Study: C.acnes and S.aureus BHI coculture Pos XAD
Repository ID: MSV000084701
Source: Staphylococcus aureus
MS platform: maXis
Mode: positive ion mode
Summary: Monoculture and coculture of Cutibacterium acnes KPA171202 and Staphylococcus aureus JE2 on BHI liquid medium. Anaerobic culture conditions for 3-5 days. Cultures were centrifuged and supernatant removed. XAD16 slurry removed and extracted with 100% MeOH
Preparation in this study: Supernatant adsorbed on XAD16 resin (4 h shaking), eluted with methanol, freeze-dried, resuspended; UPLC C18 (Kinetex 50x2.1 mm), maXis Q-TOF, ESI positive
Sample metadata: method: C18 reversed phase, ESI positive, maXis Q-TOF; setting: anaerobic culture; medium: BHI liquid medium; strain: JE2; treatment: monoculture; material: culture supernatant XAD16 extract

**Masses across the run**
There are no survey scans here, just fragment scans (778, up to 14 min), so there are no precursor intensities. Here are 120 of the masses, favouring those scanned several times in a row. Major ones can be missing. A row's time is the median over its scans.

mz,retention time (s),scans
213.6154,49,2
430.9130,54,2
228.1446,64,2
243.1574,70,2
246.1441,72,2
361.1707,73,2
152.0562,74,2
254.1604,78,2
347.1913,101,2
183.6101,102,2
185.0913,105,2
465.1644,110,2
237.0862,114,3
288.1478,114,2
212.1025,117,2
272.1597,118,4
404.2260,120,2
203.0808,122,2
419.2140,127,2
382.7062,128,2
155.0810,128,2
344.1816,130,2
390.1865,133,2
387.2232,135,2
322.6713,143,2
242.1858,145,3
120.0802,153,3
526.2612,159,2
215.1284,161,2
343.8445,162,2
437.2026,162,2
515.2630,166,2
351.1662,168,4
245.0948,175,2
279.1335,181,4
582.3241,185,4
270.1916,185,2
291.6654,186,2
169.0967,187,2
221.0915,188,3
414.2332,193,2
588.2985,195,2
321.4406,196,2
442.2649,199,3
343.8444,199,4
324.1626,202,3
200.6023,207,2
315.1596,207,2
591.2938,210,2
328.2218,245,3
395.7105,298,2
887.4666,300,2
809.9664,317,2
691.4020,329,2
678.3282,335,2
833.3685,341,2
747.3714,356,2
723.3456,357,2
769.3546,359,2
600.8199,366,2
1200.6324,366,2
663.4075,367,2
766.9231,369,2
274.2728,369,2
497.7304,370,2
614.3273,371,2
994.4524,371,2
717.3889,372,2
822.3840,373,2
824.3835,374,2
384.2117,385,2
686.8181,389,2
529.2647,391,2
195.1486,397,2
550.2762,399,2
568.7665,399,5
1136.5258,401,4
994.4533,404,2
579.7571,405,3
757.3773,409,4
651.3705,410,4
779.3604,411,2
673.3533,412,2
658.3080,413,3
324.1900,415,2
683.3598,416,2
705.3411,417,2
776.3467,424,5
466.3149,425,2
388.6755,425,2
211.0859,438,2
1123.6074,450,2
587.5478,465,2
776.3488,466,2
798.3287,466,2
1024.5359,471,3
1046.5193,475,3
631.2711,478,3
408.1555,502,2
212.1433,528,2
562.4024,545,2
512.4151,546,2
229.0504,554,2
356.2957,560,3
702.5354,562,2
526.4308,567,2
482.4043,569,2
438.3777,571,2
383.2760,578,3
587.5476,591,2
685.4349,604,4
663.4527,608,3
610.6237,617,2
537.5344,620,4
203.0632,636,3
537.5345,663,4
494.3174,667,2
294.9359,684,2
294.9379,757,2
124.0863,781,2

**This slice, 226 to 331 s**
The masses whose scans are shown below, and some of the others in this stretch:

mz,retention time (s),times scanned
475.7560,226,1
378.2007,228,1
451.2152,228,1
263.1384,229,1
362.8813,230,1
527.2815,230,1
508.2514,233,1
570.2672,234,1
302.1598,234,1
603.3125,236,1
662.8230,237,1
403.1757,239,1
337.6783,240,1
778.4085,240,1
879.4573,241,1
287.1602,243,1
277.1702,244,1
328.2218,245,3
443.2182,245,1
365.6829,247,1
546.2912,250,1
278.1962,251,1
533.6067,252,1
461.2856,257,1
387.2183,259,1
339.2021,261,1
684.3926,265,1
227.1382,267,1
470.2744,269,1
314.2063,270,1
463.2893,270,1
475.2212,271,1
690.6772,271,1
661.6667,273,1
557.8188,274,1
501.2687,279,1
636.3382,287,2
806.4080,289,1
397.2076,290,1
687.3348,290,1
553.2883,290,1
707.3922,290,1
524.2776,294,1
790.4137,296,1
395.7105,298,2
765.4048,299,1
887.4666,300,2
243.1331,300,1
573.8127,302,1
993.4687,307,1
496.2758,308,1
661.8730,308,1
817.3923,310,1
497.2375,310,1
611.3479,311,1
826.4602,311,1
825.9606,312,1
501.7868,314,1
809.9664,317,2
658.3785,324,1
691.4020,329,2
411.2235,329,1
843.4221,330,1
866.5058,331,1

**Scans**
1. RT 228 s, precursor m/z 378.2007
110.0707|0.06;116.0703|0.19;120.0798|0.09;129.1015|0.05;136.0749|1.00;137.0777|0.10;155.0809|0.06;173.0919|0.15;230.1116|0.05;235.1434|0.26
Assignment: [M+H]+ of C19H27N3O5; probably Tyr-Val-Pro, CC(C)C(NC(=O)C(N)Cc1ccc(O)cc1)C(=O)N1CCCC1C(=O)O or a near isomer. Class: Carboxylic acids and derivatives.
Fragment ions:
  110.0707 C5H8N3+
  116.0703 C5H10NO2+
  120.0798 C8H10N+
  129.1015 C6H13N2O+
  136.0749 C8H10NO+
  155.0809 C7H11N2O2+
  173.0919 C7H13N2O3+
  235.1434 C13H19N2O2+

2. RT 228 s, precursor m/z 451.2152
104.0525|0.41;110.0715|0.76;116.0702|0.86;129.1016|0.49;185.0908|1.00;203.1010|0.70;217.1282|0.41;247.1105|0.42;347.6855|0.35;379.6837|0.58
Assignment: Small ions: 116.0702 C5H10NO2+. No formula scored well. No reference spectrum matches.

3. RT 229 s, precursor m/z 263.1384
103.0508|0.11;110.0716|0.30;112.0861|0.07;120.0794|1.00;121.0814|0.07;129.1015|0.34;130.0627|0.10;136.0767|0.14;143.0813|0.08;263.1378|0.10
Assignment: Composition C14H19N2O3+; not identified further. This scan alone may not settle the call.

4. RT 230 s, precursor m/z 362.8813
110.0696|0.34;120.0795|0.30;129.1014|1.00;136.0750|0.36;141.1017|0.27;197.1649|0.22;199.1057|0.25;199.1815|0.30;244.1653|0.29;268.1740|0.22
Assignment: No formula scored well. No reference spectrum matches.

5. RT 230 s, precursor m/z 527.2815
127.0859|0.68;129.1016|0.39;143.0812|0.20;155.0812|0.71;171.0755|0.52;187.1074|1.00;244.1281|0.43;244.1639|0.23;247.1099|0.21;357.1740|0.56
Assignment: C23H39N6O8+; most likely C23H38N6O8 as [M+H]+. No structure assigned.
Fragment ions:
  127.0859 C6H11N2O+
  129.1016 C6H13N2O+
  143.0812 C6H11N2O2+
  155.0812 C7H11N2O2+
  171.0755 C7H11N2O3+
  187.1074 C8H15N2O3+
  244.1281 C10H18N3O4+
  357.1740 C10H25N6O8+

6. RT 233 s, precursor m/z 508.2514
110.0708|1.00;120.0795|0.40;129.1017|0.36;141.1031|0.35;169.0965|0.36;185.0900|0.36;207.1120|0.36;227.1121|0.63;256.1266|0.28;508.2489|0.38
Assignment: C22H34N7O7+; most likely C22H33N7O7 as [M+H]+. No structure assigned.
Fragment ions:
  110.0708 C5H8N3+
  129.1017 C6H13N2O+
  169.0965 C8H13N2O2+
  185.0900 C6H11N5O2+•
  207.1120 C11H15N2O2+
  508.2489 C22H34N7O7+ (precursor)

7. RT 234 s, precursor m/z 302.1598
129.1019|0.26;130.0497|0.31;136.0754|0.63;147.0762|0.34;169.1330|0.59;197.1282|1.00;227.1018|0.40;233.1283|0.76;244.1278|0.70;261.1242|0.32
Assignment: Small ions: 130.0497 C5H8NO3+. No formula scored well. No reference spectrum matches.

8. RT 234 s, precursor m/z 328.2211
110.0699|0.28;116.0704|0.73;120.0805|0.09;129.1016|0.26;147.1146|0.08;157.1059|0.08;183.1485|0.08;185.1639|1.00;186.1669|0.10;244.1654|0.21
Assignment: C16H30N3O4+; most likely C16H29N3O4 as [M+H]+. No structure assigned. Class: Carboxylic acids and derivatives.
Structure candidates for C16H29N3O4 [M+H]+, most likely first:
  Val-Leu-Pro, CC(C)CC(NC(=O)C(N)C(C)C)C(=O)N1CCCC1C(=O)O 11%
  Val-Ile-Pro, CCC(C)C(NC(=O)C(N)C(C)C)C(=O)N1CCCC1C(=O)O 10%
  Ile-Val-Pro, CCC(C)C(N)C(=O)NC(C(=O)N1CCCC1C(=O)O)C(C)C 5%
  other 74%
Fragment ions:
  116.0704 C5H10NO2+
  120.0805 C8H10N+
  129.1016 C6H13N2O+
  183.1485 C10H19N2O+
  185.1639 C10H21N2O+
  244.1654 C11H22N3O3+ loss of C5H8O

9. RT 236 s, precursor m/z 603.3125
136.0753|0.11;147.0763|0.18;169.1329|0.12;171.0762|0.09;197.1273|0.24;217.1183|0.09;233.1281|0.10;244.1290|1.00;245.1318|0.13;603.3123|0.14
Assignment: [M+H]+ of C29H42N6O8; probably CC(C)C(N)C(=O)N1CCCC1C(=O)NC(Cc1ccc(O)cc1)C(=O)N1CCCC1C(=O)NC(CCC(N)=O)C(=O)O or a near isomer. Class: Polypeptides.
Fragment ions:
  136.0753 C8H10NO+
  147.0763 C5H11N2O3+
  169.1329 C9H17N2O+
  171.0762 C7H11N2O3+
  197.1273 C10H17N2O2+
  233.1281 C13H17N2O2+
  244.1290 C10H18N3O4+
  603.3123 C29H43N6O8+ (precursor)

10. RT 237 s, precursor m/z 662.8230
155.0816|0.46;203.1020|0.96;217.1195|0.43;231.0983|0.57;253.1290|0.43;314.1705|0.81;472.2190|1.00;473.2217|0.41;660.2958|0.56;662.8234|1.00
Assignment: No formula scored well. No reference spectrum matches.

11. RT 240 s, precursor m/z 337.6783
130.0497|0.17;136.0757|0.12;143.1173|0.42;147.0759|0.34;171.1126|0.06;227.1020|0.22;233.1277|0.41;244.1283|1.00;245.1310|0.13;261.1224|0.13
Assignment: Small ions: 130.0497 C5H8NO3+. No formula scored well. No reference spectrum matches.

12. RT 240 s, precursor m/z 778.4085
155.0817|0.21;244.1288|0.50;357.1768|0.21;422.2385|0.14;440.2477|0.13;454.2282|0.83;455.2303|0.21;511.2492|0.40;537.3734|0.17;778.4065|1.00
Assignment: C35H56N9O11+; most likely C35H55N9O11 as [M+H]+. No structure assigned.
Structure candidates for C35H55N9O11 [M+H]+, most likely first:
  CC(C)CC(NC(=O)C1CCCN1C(=O)CN)C(=O)NCC(=O)N1CCCC1C(=O)N1CC(O)CC1C(=O)NCC(=O)N1CCCC1C(=O)NC(C)C(=O)O (in silico) 11%
  other 89%
Fragment ions:
  155.0817 C7H11N2O2+
  778.4065 C35H56N9O11+ (precursor)

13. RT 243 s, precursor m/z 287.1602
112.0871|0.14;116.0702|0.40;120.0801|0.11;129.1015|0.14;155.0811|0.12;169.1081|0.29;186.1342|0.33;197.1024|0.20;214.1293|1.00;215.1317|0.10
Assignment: Small ions: 120.0801 C8H10N+, 116.0702 C5H10NO2+. No formula scored well. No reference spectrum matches.

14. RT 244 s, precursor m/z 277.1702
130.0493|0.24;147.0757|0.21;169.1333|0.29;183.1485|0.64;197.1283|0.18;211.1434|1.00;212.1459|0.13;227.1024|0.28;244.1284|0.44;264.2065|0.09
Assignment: No formula scored well. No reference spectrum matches.

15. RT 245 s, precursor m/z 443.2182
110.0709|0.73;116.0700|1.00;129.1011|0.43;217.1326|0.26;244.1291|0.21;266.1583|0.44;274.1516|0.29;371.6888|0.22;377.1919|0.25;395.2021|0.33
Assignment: Small ions: 116.0700 C5H10NO2+, 110.0709 C5H8N3+. Often a marker: 110.0709 (histidine immonium); isomers are possible. No formula scored well. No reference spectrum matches.

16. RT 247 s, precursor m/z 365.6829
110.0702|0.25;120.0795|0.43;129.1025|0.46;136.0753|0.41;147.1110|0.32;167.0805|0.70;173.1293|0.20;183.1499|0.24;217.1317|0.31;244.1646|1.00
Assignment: Small ions: 129.1025 C6H13N2O+. No formula scored well. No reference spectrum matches.

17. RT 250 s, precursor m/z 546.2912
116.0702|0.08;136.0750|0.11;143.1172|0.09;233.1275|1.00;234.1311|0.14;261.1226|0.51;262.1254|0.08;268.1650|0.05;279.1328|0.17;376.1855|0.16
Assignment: Tentatively CC(N)C(=O)NC(C(=O)N1CCCC1C(=O)NC(Cc1ccc(O)cc1)C(=O)N1CCCC1C(=O)O)C(C)C or a related isomer (C27H39N5O7, [M+H]+). Class: Polypeptides.
Fragment ions:
  116.0702 C5H10NO2+
  136.0750 C8H10NO+
  143.1172 C7H15N2O+
  233.1275 C13H17N2O2+
  261.1226 C14H17N2O3+
  268.1650 C13H22N3O3+
  279.1328 C14H19N2O4+
  376.1855 C19H26N3O5+

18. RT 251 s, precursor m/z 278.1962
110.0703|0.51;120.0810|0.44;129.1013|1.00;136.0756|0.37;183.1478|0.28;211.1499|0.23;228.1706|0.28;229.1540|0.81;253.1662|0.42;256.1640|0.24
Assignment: No formula scored well. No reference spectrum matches.

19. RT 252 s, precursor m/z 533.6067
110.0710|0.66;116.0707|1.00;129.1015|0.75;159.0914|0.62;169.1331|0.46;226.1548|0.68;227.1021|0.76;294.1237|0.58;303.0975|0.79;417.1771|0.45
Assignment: Small ions: 159.0914 C10H11N2+, 116.0707 C5H10NO2+. Often a marker: 159.0914 (tryptophan immonium); isomers are possible. No formula scored well. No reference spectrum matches.

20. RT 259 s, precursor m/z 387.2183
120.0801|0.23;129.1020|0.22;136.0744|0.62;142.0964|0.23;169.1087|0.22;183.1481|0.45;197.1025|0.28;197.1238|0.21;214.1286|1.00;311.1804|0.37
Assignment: Small ions: 120.0801 C8H10N+. Often a marker: 120.0801 (phenylalanine immonium); isomers are possible. No formula scored well. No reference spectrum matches.

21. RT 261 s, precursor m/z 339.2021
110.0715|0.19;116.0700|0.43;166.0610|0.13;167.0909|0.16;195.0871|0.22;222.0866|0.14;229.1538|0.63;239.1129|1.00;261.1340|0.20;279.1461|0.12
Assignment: Small ions: 116.0700 C5H10NO2+. Tentative formulas, best first: C16H27N4O4+, score 0.17. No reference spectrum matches.

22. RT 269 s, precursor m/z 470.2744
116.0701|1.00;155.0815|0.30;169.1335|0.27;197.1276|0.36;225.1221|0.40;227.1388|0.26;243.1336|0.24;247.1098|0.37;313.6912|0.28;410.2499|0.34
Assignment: Small ions: 116.0701 C5H10NO2+. No formula scored well. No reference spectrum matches.

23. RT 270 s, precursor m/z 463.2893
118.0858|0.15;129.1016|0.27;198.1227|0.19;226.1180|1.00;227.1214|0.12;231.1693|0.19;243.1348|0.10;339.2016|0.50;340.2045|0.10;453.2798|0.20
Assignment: Small ions: 118.0858 C5H12NO2+. No formula scored well. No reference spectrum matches.

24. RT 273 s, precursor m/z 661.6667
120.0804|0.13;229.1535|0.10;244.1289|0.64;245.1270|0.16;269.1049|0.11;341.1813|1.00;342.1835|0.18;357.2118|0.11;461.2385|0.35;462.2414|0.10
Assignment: Small ions: 120.0804 C8H10N+. No formula scored well. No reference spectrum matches.

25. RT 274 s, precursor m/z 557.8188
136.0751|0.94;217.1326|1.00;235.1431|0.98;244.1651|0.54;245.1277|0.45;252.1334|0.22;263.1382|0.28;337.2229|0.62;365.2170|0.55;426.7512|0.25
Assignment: No formula scored well. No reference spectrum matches.

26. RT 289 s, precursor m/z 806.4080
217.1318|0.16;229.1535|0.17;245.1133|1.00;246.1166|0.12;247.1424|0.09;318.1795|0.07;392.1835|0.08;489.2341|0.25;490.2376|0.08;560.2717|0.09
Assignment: Tentatively CC(NC(=O)C(NC(=O)C(N)Cc1ccccc1)C(C)C)C(=O)N1CCCC1C(=O)NC(Cc1ccccc1)C(=O)N1CCCC1C(=O)NC(CCC(=O)O)C(=O)O or a related isomer (C41H55N7O10, [M+H]+). Class: Carboxylic acids and derivatives.
Fragment ions:
  229.1535 C11H21N2O3+
  489.2341 C24H33N4O7+

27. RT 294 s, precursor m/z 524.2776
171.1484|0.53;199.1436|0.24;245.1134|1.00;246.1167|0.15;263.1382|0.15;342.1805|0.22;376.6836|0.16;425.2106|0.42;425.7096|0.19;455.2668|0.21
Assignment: No formula scored well. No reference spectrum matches.

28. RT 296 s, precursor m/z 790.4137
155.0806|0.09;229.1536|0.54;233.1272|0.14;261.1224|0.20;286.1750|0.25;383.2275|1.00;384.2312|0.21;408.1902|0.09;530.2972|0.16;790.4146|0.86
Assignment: [M+H]+ of C41H55N7O9; probably CCC(C)C(NC(=O)C1CCCN1C(=O)CNC(=O)C1CCCN1C(=O)C(Cc1ccccc1)NC(=O)C1CCCN1C(=O)C(N)Cc1ccc(O)cc1)C(=O)O or a near isomer.
Fragment ions:
  155.0806 C7H11N2O2+
  229.1536 C11H21N2O3+
  233.1272 C13H17N2O2+
  261.1224 C14H17N2O3+
  286.1750 C13H24N3O4+
  790.4146 C41H56N7O9+ (precursor)

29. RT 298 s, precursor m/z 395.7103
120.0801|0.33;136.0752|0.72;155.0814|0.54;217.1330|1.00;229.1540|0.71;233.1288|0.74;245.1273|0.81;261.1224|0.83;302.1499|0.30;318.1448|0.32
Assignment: Small ions: 120.0801 C8H10N+. Often a marker: 120.0801 (phenylalanine immonium); isomers are possible. No formula scored well. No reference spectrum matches.

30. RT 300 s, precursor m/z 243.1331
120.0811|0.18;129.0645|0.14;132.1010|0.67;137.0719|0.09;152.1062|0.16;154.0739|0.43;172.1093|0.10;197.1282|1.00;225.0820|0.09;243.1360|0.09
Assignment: C11H19N2O4+; most likely C11H18N2O4 as [M+H]+. No structure assigned.
Structure candidates for C11H18N2O4 [M+H]+, most likely first:
  Pyroglutamylleucine, CC(C)CC(NC(=O)C1CCC(=O)N1)C(=O)O 9%
  PyroglutamylIsoleucine, CCC(C)C(NC(=O)C1CCC(=O)N1)C(=O)O 4%
  other 87%
Fragment ions:
  120.0811 C8H10N+
  132.1010 C6H14NO2+
  152.1062 C9H14NO+ loss of C2H5NO3
  154.0739 C7H10N2O2+•
  197.1282 C10H17N2O2+ loss of CH2O2
  243.1360 C11H19N2O4+ (precursor)

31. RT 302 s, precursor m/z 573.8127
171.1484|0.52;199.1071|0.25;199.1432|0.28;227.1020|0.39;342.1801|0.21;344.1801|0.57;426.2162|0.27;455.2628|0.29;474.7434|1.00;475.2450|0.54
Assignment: No formula scored well. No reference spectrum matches.

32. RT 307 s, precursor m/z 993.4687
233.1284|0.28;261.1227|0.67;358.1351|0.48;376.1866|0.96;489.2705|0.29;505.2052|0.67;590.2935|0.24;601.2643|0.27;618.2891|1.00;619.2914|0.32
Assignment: C47H65N10O14+; most likely C47H64N10O14 as [M+H]+. No structure assigned.
Fragment ions:
  233.1284 C13H17N2O2+
  261.1227 C14H17N2O3+

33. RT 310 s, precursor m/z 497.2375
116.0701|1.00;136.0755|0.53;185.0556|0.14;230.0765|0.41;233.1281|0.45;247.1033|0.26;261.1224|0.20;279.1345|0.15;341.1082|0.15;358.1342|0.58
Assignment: Small ions: 116.0701 C5H10NO2+. No formula scored well. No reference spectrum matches.

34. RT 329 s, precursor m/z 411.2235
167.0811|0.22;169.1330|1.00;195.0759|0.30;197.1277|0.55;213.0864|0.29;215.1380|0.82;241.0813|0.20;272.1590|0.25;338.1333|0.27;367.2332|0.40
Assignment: Mass differences fit CO2 to 367.2332. No formula scored well. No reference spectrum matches.

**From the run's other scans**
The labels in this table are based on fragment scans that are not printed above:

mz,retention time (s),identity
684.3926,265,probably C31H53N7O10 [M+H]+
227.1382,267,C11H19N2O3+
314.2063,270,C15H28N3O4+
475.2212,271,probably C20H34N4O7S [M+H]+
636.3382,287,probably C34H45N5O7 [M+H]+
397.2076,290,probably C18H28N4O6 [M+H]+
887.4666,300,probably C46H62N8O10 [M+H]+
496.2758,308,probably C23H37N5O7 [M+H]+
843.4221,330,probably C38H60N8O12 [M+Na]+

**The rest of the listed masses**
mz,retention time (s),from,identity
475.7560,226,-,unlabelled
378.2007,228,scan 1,"likely Tyr-Val-Pro or an isomer, C19H27N3O5 [M+H]+"
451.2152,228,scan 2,unlabelled
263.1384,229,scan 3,probably C14H19N2O3+
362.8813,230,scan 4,unlabelled
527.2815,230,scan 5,probably C23H38N6O8 [M+H]+
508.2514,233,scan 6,probably C22H33N7O7 [M+H]+
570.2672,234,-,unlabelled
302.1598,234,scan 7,unlabelled
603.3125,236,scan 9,"likely CC(C)C(N)C(=O)N1CCCC1C(=O)NC(Cc1ccc(O)cc1)C(=O)N1CCCC1C(=O)NC(CCC(N)=O)C(=O)O or an isomer, C29H42N6O8 [M+H]+"
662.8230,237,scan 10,unlabelled
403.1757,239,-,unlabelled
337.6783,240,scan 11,unlabelled
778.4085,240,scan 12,probably C35H55N9O11 [M+H]+
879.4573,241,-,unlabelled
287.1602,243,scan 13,unlabelled
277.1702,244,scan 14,unlabelled
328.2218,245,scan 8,probably C16H29N3O4 [M+H]+
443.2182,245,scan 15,unlabelled
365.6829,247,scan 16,unlabelled
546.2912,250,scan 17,"tentatively CC(N)C(=O)NC(C(=O)N1CCCC1C(=O)NC(Cc1ccc(O)cc1)C(=O)N1CCCC1C(=O)O)C(C)C or an isomer, C27H39N5O7 [M+H]+"
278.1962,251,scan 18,unlabelled
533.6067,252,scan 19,unlabelled
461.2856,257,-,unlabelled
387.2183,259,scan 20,unlabelled
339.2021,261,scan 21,unlabelled
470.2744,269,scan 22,unlabelled
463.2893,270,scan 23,unlabelled
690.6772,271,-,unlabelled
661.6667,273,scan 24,unlabelled
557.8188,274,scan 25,unlabelled
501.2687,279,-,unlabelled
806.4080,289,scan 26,"tentatively CC(NC(=O)C(NC(=O)C(N)Cc1ccccc1)C(C)C)C(=O)N1CCCC1C(=O)NC(Cc1ccccc1)C(=O)N1CCCC1C(=O)NC(CCC(=O)O)C(=O)O or an isomer, C41H55N7O10 [M+H]+"
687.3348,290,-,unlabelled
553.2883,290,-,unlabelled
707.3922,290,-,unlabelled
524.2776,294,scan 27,unlabelled
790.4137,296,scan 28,"likely CCC(C)C(NC(=O)C1CCCN1C(=O)CNC(=O)C1CCCN1C(=O)C(Cc1ccccc1)NC(=O)C1CCCN1C(=O)C(N)Cc1ccc(O)cc1)C(=O)O or an isomer, C41H55N7O9 [M+H]+"
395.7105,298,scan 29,unlabelled
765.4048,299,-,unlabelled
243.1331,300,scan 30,probably C11H18N2O4 [M+H]+
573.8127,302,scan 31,unlabelled
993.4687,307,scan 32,probably C47H64N10O14 [M+H]+
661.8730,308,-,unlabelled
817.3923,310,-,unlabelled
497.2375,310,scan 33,unlabelled
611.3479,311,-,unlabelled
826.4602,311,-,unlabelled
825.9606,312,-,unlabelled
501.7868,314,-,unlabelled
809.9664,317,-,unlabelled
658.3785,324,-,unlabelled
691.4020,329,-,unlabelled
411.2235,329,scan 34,unlabelled
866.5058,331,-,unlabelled